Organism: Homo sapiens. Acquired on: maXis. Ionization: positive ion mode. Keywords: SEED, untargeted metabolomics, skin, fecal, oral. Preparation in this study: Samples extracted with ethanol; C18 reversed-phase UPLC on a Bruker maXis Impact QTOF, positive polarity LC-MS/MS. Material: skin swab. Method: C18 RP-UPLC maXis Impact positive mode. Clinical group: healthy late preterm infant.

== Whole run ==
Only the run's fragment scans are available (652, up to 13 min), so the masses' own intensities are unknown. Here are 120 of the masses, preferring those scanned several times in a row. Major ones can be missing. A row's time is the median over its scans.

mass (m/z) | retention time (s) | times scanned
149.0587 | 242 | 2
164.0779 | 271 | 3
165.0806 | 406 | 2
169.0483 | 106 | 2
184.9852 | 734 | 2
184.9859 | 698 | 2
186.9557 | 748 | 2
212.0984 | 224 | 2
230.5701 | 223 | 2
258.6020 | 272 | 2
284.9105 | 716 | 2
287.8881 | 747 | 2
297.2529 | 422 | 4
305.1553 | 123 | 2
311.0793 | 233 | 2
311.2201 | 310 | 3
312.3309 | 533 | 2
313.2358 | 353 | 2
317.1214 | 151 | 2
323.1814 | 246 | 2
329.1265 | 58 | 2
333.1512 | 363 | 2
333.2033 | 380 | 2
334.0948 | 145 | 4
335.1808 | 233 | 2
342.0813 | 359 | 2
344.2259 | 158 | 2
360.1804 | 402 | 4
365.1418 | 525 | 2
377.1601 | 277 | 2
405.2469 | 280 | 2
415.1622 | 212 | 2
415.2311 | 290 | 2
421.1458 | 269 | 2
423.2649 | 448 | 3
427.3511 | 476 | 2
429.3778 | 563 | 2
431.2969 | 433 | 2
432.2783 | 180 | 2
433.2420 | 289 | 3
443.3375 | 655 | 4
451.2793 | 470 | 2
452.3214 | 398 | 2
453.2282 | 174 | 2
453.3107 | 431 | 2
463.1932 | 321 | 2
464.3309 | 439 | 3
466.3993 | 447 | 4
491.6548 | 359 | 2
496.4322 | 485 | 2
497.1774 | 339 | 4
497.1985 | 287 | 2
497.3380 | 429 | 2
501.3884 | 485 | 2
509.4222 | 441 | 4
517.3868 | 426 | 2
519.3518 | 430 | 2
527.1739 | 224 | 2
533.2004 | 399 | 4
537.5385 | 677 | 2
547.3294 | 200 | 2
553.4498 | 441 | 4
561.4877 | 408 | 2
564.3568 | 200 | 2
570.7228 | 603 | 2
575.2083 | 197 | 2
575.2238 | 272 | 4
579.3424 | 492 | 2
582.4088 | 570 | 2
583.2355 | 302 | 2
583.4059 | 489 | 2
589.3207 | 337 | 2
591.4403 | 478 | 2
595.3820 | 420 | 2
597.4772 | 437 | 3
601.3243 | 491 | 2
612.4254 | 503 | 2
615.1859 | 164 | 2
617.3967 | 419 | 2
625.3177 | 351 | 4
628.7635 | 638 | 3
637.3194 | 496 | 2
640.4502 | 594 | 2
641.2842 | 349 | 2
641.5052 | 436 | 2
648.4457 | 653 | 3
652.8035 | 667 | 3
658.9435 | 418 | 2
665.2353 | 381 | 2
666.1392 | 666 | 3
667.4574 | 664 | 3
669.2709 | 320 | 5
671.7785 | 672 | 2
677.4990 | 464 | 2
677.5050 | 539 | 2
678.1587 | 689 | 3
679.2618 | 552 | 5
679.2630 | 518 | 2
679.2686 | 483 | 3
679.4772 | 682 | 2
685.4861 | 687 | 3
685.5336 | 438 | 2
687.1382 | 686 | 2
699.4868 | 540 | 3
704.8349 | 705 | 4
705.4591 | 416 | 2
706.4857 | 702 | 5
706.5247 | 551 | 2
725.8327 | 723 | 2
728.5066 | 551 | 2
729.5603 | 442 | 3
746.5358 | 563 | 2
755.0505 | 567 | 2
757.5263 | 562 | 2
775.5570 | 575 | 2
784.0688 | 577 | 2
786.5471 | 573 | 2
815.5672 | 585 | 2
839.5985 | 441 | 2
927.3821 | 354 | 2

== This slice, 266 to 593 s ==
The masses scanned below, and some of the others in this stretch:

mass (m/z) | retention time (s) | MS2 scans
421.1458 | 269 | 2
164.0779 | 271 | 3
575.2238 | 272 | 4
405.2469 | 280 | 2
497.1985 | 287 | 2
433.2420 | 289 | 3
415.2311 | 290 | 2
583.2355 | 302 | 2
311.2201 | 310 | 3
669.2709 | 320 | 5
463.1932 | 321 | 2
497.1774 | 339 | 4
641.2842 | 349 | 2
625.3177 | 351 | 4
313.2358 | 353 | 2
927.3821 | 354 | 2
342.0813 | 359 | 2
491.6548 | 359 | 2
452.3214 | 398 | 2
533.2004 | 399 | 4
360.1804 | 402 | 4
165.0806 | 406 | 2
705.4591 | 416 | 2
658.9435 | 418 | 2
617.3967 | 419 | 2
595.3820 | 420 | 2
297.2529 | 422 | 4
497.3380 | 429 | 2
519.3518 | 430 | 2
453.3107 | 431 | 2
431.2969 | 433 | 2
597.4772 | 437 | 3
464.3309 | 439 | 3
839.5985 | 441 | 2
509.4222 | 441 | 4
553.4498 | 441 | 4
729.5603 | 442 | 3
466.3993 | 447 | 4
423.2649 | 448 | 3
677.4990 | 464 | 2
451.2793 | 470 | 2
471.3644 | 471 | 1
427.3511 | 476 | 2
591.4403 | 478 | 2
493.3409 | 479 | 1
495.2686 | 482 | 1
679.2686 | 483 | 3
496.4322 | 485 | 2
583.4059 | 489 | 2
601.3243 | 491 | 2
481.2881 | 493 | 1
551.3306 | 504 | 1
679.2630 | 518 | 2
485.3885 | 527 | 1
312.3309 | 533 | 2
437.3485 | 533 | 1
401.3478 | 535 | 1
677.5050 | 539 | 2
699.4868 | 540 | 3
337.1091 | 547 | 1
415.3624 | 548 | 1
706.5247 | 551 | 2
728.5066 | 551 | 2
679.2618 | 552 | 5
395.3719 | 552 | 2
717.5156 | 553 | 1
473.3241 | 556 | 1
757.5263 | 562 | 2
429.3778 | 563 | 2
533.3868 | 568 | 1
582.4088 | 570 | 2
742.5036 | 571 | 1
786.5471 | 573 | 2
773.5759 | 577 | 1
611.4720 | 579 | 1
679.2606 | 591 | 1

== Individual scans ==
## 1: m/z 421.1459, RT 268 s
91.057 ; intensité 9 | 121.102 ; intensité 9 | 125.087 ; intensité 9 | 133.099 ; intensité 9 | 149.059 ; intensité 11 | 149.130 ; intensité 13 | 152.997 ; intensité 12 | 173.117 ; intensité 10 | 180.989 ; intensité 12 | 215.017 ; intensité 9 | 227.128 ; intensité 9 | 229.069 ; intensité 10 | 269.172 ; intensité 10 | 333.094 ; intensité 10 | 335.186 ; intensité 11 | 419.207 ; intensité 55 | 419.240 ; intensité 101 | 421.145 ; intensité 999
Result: Tentative composition C19H26NaO9+. A better scan would help confirm this.

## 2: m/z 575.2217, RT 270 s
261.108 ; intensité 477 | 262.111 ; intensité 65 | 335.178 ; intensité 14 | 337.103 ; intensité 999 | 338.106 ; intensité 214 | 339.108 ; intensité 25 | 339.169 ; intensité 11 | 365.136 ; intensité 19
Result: Tentative composition C31H36NaO9+. Confidence 0.60.
Fragment ions:
337.103 C18H18NaO5+
261.108 C13H18NaO4+

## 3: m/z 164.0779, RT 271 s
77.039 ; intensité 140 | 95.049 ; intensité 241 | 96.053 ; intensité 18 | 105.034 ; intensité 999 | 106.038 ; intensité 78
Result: The ion is C10H11O2+. The selected precursor is its M+1 isotope peak. Confidence 0.96.

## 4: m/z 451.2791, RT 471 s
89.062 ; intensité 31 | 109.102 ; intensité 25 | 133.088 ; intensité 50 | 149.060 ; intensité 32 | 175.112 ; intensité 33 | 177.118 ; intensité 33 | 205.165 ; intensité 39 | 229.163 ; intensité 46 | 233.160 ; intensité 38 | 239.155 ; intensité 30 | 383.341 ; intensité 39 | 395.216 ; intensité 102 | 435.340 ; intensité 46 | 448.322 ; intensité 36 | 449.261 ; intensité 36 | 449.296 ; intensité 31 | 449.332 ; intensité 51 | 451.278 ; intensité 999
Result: Tentative composition C27H40NaO4+. Another ion of the same compound would help confirm this.

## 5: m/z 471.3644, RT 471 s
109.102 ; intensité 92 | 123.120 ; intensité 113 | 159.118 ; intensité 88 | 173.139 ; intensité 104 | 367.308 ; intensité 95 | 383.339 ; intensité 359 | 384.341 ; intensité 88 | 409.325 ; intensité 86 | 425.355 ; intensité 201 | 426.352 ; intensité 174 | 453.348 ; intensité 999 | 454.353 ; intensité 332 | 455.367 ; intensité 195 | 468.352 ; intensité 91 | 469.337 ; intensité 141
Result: Tentative composition C29H47N2O3+. A better scan would help confirm this.

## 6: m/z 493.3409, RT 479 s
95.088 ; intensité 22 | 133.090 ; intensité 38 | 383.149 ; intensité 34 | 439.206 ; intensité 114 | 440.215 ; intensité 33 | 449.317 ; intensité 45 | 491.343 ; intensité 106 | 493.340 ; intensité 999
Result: Tentative composition C29H46N2NaO3+. Another ion of the same compound would help confirm this.

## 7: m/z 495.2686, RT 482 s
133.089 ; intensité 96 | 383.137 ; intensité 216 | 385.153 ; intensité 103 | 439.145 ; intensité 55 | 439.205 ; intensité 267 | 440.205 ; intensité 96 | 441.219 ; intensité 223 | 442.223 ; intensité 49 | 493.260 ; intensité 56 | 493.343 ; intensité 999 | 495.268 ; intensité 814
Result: Tentative composition C30H40O4P+. A better scan would help confirm this.

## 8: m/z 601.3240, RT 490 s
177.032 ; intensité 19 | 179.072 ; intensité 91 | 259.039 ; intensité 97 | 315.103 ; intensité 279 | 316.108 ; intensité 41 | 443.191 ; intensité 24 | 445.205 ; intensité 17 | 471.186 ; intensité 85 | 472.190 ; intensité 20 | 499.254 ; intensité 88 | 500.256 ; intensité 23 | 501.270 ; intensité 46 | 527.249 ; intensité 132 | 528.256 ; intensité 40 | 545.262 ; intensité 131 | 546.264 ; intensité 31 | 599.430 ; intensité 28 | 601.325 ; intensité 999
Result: Ranked ion formulas (unconfirmed): C30H49O12+, score 0.20. Losses from the precursor: C4H8 to 545.262.

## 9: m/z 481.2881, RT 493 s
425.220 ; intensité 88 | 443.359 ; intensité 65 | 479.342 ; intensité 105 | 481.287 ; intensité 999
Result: Tentative composition C32H37N2O2+. A better scan would help confirm this.

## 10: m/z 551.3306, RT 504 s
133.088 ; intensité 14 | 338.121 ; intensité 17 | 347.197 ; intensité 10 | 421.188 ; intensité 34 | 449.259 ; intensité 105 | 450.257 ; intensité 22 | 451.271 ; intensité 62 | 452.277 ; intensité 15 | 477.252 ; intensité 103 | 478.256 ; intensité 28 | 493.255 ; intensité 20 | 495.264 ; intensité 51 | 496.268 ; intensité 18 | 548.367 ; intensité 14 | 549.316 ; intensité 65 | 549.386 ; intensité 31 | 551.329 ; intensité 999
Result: Tentative composition C33H44FN2O4+. A better scan would help confirm this. Confidence 0.72.
Candidates for C33H43FN2O4 [M+H]+, with the chance of each:
Cc1nc2c(cc(C3CCC(C)(C)CC3)n2C)c(-c2cc(F)c3c(c2C)CCCO3)c1C(OC(C)(C)C)C(=O)O: 0.27
something else: 0.73
Fragment ions:
551.329 precursor
495.264 C29H36FN2O4+ (loss of C4H8)
493.255 C29H34FN2O4+ (loss of C4H10)
477.252 C29H34FN2O3+ (loss of C4H10O)
451.271 C31H35N2O+
450.257 C32H33FN+
338.121 C20H17FNO3+

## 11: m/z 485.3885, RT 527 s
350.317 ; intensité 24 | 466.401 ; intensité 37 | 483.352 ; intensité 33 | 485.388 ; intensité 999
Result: Tentative composition C30H52NaO3+. The selected precursor is its M+2 isotope peak.

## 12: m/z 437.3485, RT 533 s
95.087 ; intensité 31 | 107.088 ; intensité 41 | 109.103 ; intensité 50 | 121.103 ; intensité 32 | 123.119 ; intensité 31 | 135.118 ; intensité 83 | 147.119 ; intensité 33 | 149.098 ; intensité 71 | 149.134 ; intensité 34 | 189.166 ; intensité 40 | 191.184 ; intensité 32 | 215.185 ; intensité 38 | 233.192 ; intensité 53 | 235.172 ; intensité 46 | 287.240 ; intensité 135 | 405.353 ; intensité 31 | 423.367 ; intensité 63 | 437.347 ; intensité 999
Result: Ranked ion formulas (unconfirmed): C24H45N4O3+, score 0.23. Low-mass fragments fit 149.134 C11H17+, 135.118 C10H15+, 121.103 C9H13+, 109.103 C8H13+, 107.088 C8H11+, 95.087 C7H11+.

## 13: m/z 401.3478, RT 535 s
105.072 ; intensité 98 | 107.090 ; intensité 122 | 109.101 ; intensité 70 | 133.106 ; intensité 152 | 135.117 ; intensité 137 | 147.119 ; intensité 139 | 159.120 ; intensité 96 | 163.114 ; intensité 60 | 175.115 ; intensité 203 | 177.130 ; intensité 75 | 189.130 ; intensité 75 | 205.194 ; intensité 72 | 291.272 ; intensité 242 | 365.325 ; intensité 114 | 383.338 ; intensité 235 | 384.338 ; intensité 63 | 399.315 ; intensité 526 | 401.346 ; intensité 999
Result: Losses from the precursor: H2O to 383.338, 2 H2O to 365.325.

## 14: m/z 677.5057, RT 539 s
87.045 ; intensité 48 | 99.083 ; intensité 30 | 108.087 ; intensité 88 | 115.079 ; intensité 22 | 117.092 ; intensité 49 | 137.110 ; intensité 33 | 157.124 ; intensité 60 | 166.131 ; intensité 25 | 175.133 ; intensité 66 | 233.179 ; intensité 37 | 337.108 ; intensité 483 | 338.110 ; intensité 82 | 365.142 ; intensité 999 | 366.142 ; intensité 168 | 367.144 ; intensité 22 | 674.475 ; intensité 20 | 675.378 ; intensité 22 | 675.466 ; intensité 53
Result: Tentative composition C37H70N2NaO7+. A better scan would help confirm this.

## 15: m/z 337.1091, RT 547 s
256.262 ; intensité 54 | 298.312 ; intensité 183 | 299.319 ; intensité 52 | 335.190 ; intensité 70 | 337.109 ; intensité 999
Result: Tentative composition C18H18NaO5+. A better scan would help confirm this.

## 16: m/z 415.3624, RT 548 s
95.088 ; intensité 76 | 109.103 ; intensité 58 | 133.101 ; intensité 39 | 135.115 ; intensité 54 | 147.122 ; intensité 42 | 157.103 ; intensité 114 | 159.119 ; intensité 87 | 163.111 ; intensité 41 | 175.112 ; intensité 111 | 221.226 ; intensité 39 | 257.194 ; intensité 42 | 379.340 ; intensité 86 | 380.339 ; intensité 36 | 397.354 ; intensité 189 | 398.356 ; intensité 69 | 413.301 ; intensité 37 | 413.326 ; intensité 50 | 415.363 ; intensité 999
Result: Likely formula C28H46O2 ([M+H]+, ion C28H47O2+). Confidence 0.75. Class: Steroids and steroid derivatives. A better scan would help confirm this.
Candidates for C28H46O2 [M+H]+, with the chance of each:
7-Ketocampesterol, CC(C)C(C)CCC(C)C1CCC2C3C(=O)C=C4CC(O)CCC4(C)C3CCC12C: 0.23
CC(C)C(C)CCC(C)C1CCC2C3C(C=O)=C4CC(O)CCC4(C)C3CCC12C: 0.15
CCC(CCCC1CCC2C3C(=O)C=C4CC(O)CCC4(C)C3CCC12C)C(C)C: 0.11
CC(CCCC(C)(C)C)C1CCC2C3C(=O)C=C4CC(O)CCC4(C)C3CCC12C: 0.09
CC(C)C(C)CCC(C)C1CCC2C3C(=O)C(=O)C4CCCCC4(C)C3CCC12C: 0.04
something else: 0.38
Fragment ions:
415.363 precursor
379.340 C28H43+ (loss of 2 H2O)
221.226 C16H29+
175.112 C12H15O+
163.111 C11H15O+
159.119 C12H15+
157.103 C12H13+
135.115 C10H15+
133.101 C10H13+
109.103 C8H13+

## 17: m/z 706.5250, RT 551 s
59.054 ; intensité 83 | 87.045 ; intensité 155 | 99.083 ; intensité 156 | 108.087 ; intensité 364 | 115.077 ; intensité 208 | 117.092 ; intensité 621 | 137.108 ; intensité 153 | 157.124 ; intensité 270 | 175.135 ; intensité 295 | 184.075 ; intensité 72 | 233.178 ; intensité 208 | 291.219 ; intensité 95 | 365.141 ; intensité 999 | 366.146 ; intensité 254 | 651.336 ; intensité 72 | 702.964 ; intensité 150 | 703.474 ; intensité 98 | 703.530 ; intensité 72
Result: Tentative composition C41H73NO6P+. Another ion of the same compound would help confirm this.

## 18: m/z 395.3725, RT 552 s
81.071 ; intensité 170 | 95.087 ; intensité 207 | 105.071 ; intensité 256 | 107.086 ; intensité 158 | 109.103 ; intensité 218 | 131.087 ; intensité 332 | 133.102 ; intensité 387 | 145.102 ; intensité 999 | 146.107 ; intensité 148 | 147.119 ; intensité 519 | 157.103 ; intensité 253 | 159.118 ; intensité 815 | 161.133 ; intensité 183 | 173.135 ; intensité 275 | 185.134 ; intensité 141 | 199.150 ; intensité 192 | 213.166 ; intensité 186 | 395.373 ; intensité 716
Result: Tentative composition C29H47+. A better scan would help confirm this. Confidence 0.82.
Candidates, with the chance of each:
Ikshusterol, CCC(CCC(C)C1CCC2C3C(O)C=C4CC(O)CCC4(C)C3CCC12C)C(C)C as [M+H-2H2O]+: 0.13
Stigmast-4-ene-3,6-diol, CCC(CCC(C)C1CCC2C3CC(O)C4=CC(O)CCC4(C)C3CCC12C)C(C)C as [M+H-2H2O]+: 0.03
CCC(CCC(C)C1CCC2C3C=CC4=CC=CCC4(C)C3CCC12C)C(C)C as [M+H]+: 0.03
something else: 0.81
Fragment ions:
213.166 C16H21+
199.150 C15H19+
185.134 C14H17+
173.135 C13H17+
161.133 C12H17+
159.118 C12H15+
157.103 C12H13+
147.119 C11H15+
145.102 C11H13+
133.102 C10H13+
131.087 C10H11+
107.086 C8H11+
105.071 C8H9+
95.087 C7H11+
81.071 C6H9+

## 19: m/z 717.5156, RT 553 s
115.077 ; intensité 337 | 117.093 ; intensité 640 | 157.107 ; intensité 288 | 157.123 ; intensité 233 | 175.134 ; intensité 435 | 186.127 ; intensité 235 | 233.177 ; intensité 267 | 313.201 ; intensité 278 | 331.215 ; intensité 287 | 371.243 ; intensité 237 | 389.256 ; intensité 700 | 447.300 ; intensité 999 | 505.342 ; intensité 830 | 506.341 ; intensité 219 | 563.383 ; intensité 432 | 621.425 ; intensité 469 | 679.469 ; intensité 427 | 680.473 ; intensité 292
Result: Low-mass fragments fit 117.093 C6H13O2+, 115.077 C6H11O2+.

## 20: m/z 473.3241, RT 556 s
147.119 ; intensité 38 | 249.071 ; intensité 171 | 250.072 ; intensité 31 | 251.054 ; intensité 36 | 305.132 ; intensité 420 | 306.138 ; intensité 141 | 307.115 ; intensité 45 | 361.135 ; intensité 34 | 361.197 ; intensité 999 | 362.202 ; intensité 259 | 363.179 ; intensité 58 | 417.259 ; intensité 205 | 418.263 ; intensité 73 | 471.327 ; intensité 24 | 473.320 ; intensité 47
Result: Tentative composition C29H46O3P+. A better scan would help confirm this. Confidence 0.70.
Candidates for C29H45O3P [M+H]+, with the chance of each:
CC(C)(C)c1ccc(OP(C)(=O)Oc2ccc(C(C)(C)C)cc2C(C)(C)C)c(C(C)(C)C)c1: 0.16
bis(2,4-ditert-butylphenyl) methyl phosphite, COP(Oc1ccc(C(C)(C)C)cc1C(C)(C)C)Oc1ccc(C(C)(C)C)cc1C(C)(C)C: 0.09
Cc1cc(C(C)(C)C)c(OP(O)Oc2ccc(C(C)(C)C)cc2C(C)(C)C)c(C(C)(C)C)c1: 0.07
something else: 0.68
Fragment ions:
473.320 precursor
417.259 C25H38O3P+ (loss of C4H8)
361.197 C21H30O3P+
305.132 C17H22O3P+

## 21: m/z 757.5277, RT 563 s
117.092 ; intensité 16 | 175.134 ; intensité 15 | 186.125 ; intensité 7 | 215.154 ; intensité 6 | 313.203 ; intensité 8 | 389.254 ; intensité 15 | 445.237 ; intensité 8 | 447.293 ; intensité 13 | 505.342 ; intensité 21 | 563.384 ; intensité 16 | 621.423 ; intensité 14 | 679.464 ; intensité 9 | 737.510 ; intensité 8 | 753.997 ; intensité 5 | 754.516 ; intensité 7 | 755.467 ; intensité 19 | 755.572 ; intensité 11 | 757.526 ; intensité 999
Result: Tentative composition C42H75N2NaO6P+. Another ion of the same compound would help confirm this. Confidence 0.87.
Fragment ions:
757.526 precursor
186.125 C11H17NNa+
117.092 C6H13O2+

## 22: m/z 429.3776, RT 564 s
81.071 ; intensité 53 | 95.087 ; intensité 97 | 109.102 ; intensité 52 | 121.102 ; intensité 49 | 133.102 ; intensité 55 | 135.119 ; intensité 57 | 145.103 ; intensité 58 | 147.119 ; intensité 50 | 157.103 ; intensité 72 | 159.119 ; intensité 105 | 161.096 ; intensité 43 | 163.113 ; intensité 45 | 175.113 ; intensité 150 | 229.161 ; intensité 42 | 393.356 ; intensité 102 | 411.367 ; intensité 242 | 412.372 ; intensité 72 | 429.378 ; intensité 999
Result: [M+H]+ of C29H48O2; a weak lead is CCC(CCC(C)C1CCC2C3C(=O)C=C4CC(O)CCC4(C)C3CCC12C)C(C)C or something close to it. Confidence 0.51. Class: Steroids and steroid derivatives.
Candidates for C29H48O2 [M+H]+, with the chance of each:
CCC(CCC(C)C1CCC2C3C(=O)C=C4CC(O)CCC4(C)C3CCC12C)C(C)C: 0.35
CCC(CCC(C)C1CCC2C3C(C=O)=C4CC(O)CCC4(C)C3CCC12C)C(C)C: 0.07
Stigmastane-3,6-dione, CCC(CCC(C)C1CCC2C3CC(=O)C4CC(=O)CCC4(C)C3CCC12C)C(C)C: 0.05
something else: 0.53
Fragment ions:
429.378 precursor
411.367 C29H47O+ (loss of H2O)
393.356 C29H45+ (loss of 2 H2O)
229.161 C16H21O+
175.113 C12H15O+
163.113 C11H15O+
161.096 C11H13O+
159.119 C12H15+
157.103 C12H13+
147.119 C11H15+
145.103 C11H13+
135.119 C10H15+
133.102 C10H13+
121.102 C9H13+
109.102 C8H13+
95.087 C7H11+
81.071 C6H9+

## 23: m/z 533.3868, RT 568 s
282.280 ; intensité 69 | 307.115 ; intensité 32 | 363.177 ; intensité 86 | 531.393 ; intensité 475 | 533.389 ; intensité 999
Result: Tentative composition C30H54NaO6+. Another ion of the same compound would help confirm this.

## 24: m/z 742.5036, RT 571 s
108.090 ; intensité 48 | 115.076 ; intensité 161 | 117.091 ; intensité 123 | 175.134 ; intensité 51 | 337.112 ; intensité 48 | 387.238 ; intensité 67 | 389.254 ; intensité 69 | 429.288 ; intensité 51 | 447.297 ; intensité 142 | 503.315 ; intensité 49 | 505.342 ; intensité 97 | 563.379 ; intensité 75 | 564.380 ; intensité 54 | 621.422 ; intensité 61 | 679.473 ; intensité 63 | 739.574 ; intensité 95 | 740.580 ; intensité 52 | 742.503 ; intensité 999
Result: Ranked ion formulas (unconfirmed): C40H73NO9P+, score 0.38.

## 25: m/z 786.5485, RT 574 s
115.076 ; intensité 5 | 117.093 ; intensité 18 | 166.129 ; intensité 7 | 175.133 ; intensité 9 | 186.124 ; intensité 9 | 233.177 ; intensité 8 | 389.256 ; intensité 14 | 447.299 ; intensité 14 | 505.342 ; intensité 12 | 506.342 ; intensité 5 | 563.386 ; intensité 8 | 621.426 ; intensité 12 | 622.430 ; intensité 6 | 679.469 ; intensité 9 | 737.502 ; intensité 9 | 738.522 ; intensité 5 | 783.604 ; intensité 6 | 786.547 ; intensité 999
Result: Tentative composition C44H78NNaO7P+. Another ion of the same compound would help confirm this. Confidence 0.66.
Fragment ions:
786.547 precursor
186.124 C11H17NNa+
175.133 C9H19O3+
115.076 C6H11O2+

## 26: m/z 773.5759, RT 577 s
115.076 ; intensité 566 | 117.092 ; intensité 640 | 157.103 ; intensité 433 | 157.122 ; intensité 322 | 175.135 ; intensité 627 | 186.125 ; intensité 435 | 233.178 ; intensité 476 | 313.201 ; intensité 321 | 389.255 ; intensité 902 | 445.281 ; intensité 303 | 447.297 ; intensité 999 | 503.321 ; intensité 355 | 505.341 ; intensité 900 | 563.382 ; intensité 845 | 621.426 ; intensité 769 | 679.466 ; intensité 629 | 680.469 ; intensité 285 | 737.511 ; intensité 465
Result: No confident match or formula.

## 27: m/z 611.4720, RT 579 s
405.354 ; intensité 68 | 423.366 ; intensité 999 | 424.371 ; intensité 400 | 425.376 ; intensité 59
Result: Likely formula C39H62O5 ([M+H]+, ion C39H63O5+). A better scan would help confirm this. Confidence 0.80.
Fragment ions:
423.366 C30H47O+

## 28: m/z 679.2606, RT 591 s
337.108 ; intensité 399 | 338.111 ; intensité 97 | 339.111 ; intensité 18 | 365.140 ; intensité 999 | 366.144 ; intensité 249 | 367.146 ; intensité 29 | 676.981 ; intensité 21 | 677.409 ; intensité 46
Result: Ranked ion formulas (unconfirmed): C33H43O15+, score 0.40.

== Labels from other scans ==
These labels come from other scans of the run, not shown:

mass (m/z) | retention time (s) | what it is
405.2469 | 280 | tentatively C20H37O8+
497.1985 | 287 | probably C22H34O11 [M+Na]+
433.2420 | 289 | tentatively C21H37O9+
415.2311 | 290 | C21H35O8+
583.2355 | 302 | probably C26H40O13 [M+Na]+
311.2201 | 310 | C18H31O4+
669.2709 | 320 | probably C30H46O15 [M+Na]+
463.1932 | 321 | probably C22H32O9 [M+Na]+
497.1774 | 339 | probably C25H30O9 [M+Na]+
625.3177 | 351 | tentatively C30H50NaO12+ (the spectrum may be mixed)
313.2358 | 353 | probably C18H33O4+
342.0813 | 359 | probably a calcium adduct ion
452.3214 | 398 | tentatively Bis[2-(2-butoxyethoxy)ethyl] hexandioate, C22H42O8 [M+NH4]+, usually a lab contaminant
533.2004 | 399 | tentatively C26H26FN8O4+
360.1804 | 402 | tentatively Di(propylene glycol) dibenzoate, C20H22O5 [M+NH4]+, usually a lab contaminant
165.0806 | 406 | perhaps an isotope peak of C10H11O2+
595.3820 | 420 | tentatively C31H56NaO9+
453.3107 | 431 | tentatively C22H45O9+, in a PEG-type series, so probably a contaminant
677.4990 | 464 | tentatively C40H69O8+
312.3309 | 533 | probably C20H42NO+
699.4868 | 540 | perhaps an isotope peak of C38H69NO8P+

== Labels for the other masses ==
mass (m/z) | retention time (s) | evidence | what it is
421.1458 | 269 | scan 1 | tentatively C19H26NaO9+
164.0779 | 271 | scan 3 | perhaps an isotope peak of C10H11O2+
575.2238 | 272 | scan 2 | tentatively C31H36NaO9+
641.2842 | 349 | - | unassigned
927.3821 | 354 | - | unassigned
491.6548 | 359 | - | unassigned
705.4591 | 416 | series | probably a PEG-type polymer or detergent, one of a series with steps of C2H4O
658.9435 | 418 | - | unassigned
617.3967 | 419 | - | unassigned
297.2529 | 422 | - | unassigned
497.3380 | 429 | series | probably a PEG-type polymer or detergent, one of a series with steps of C2H4O
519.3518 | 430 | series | probably a PEG-type polymer or detergent, one of a series with steps of C2H4O
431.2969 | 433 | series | probably a PEG-type polymer or detergent, one of a series with steps of C2H4O
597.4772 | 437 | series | probably a PEG-type polymer or detergent, one of a series with steps of C2H4O
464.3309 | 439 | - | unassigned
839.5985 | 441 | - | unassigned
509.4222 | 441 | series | probably a PEG-type polymer or detergent, one of a series with steps of C2H4O
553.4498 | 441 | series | probably a PEG-type polymer or detergent, one of a series with steps of C2H4O
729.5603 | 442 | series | probably a PEG-type polymer or detergent, one of a series with steps of C2H4O
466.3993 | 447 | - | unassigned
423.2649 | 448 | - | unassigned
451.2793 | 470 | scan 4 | tentatively C27H40NaO4+
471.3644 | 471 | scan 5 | tentatively C29H47N2O3+
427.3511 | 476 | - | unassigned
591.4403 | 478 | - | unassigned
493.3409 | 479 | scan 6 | tentatively C29H46N2NaO3+
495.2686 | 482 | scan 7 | tentatively C30H40O4P+
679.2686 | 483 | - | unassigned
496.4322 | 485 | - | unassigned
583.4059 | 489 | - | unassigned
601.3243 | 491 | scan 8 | unassigned
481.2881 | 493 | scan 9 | tentatively C32H37N2O2+
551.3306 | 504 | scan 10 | tentatively C33H44FN2O4+
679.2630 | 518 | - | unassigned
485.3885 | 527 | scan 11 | perhaps an isotope peak of C30H52NaO3+
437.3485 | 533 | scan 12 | unassigned
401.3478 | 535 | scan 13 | unassigned
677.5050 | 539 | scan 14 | tentatively C37H70N2NaO7+
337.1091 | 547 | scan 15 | tentatively C18H18NaO5+
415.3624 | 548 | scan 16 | probably C28H46O2 [M+H]+
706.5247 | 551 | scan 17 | tentatively C41H73NO6P+
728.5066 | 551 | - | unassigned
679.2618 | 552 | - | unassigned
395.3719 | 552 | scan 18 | tentatively C29H47+
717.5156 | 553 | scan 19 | unassigned
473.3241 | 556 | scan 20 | tentatively C29H46O3P+
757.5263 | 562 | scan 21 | tentatively C42H75N2NaO6P+
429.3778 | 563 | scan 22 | tentatively CCC(CCC(C)C1CCC2C3C(=O)C=C4CC(O)CCC4(C)C3CCC12C)C(C)C or an isomer, C29H48O2 [M+H]+
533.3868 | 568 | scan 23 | tentatively C30H54NaO6+
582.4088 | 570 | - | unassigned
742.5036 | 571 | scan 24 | unassigned
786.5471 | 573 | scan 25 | tentatively C44H78NNaO7P+
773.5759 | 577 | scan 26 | unassigned
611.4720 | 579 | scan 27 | probably C39H62O5 [M+H]+
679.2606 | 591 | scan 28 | unassigned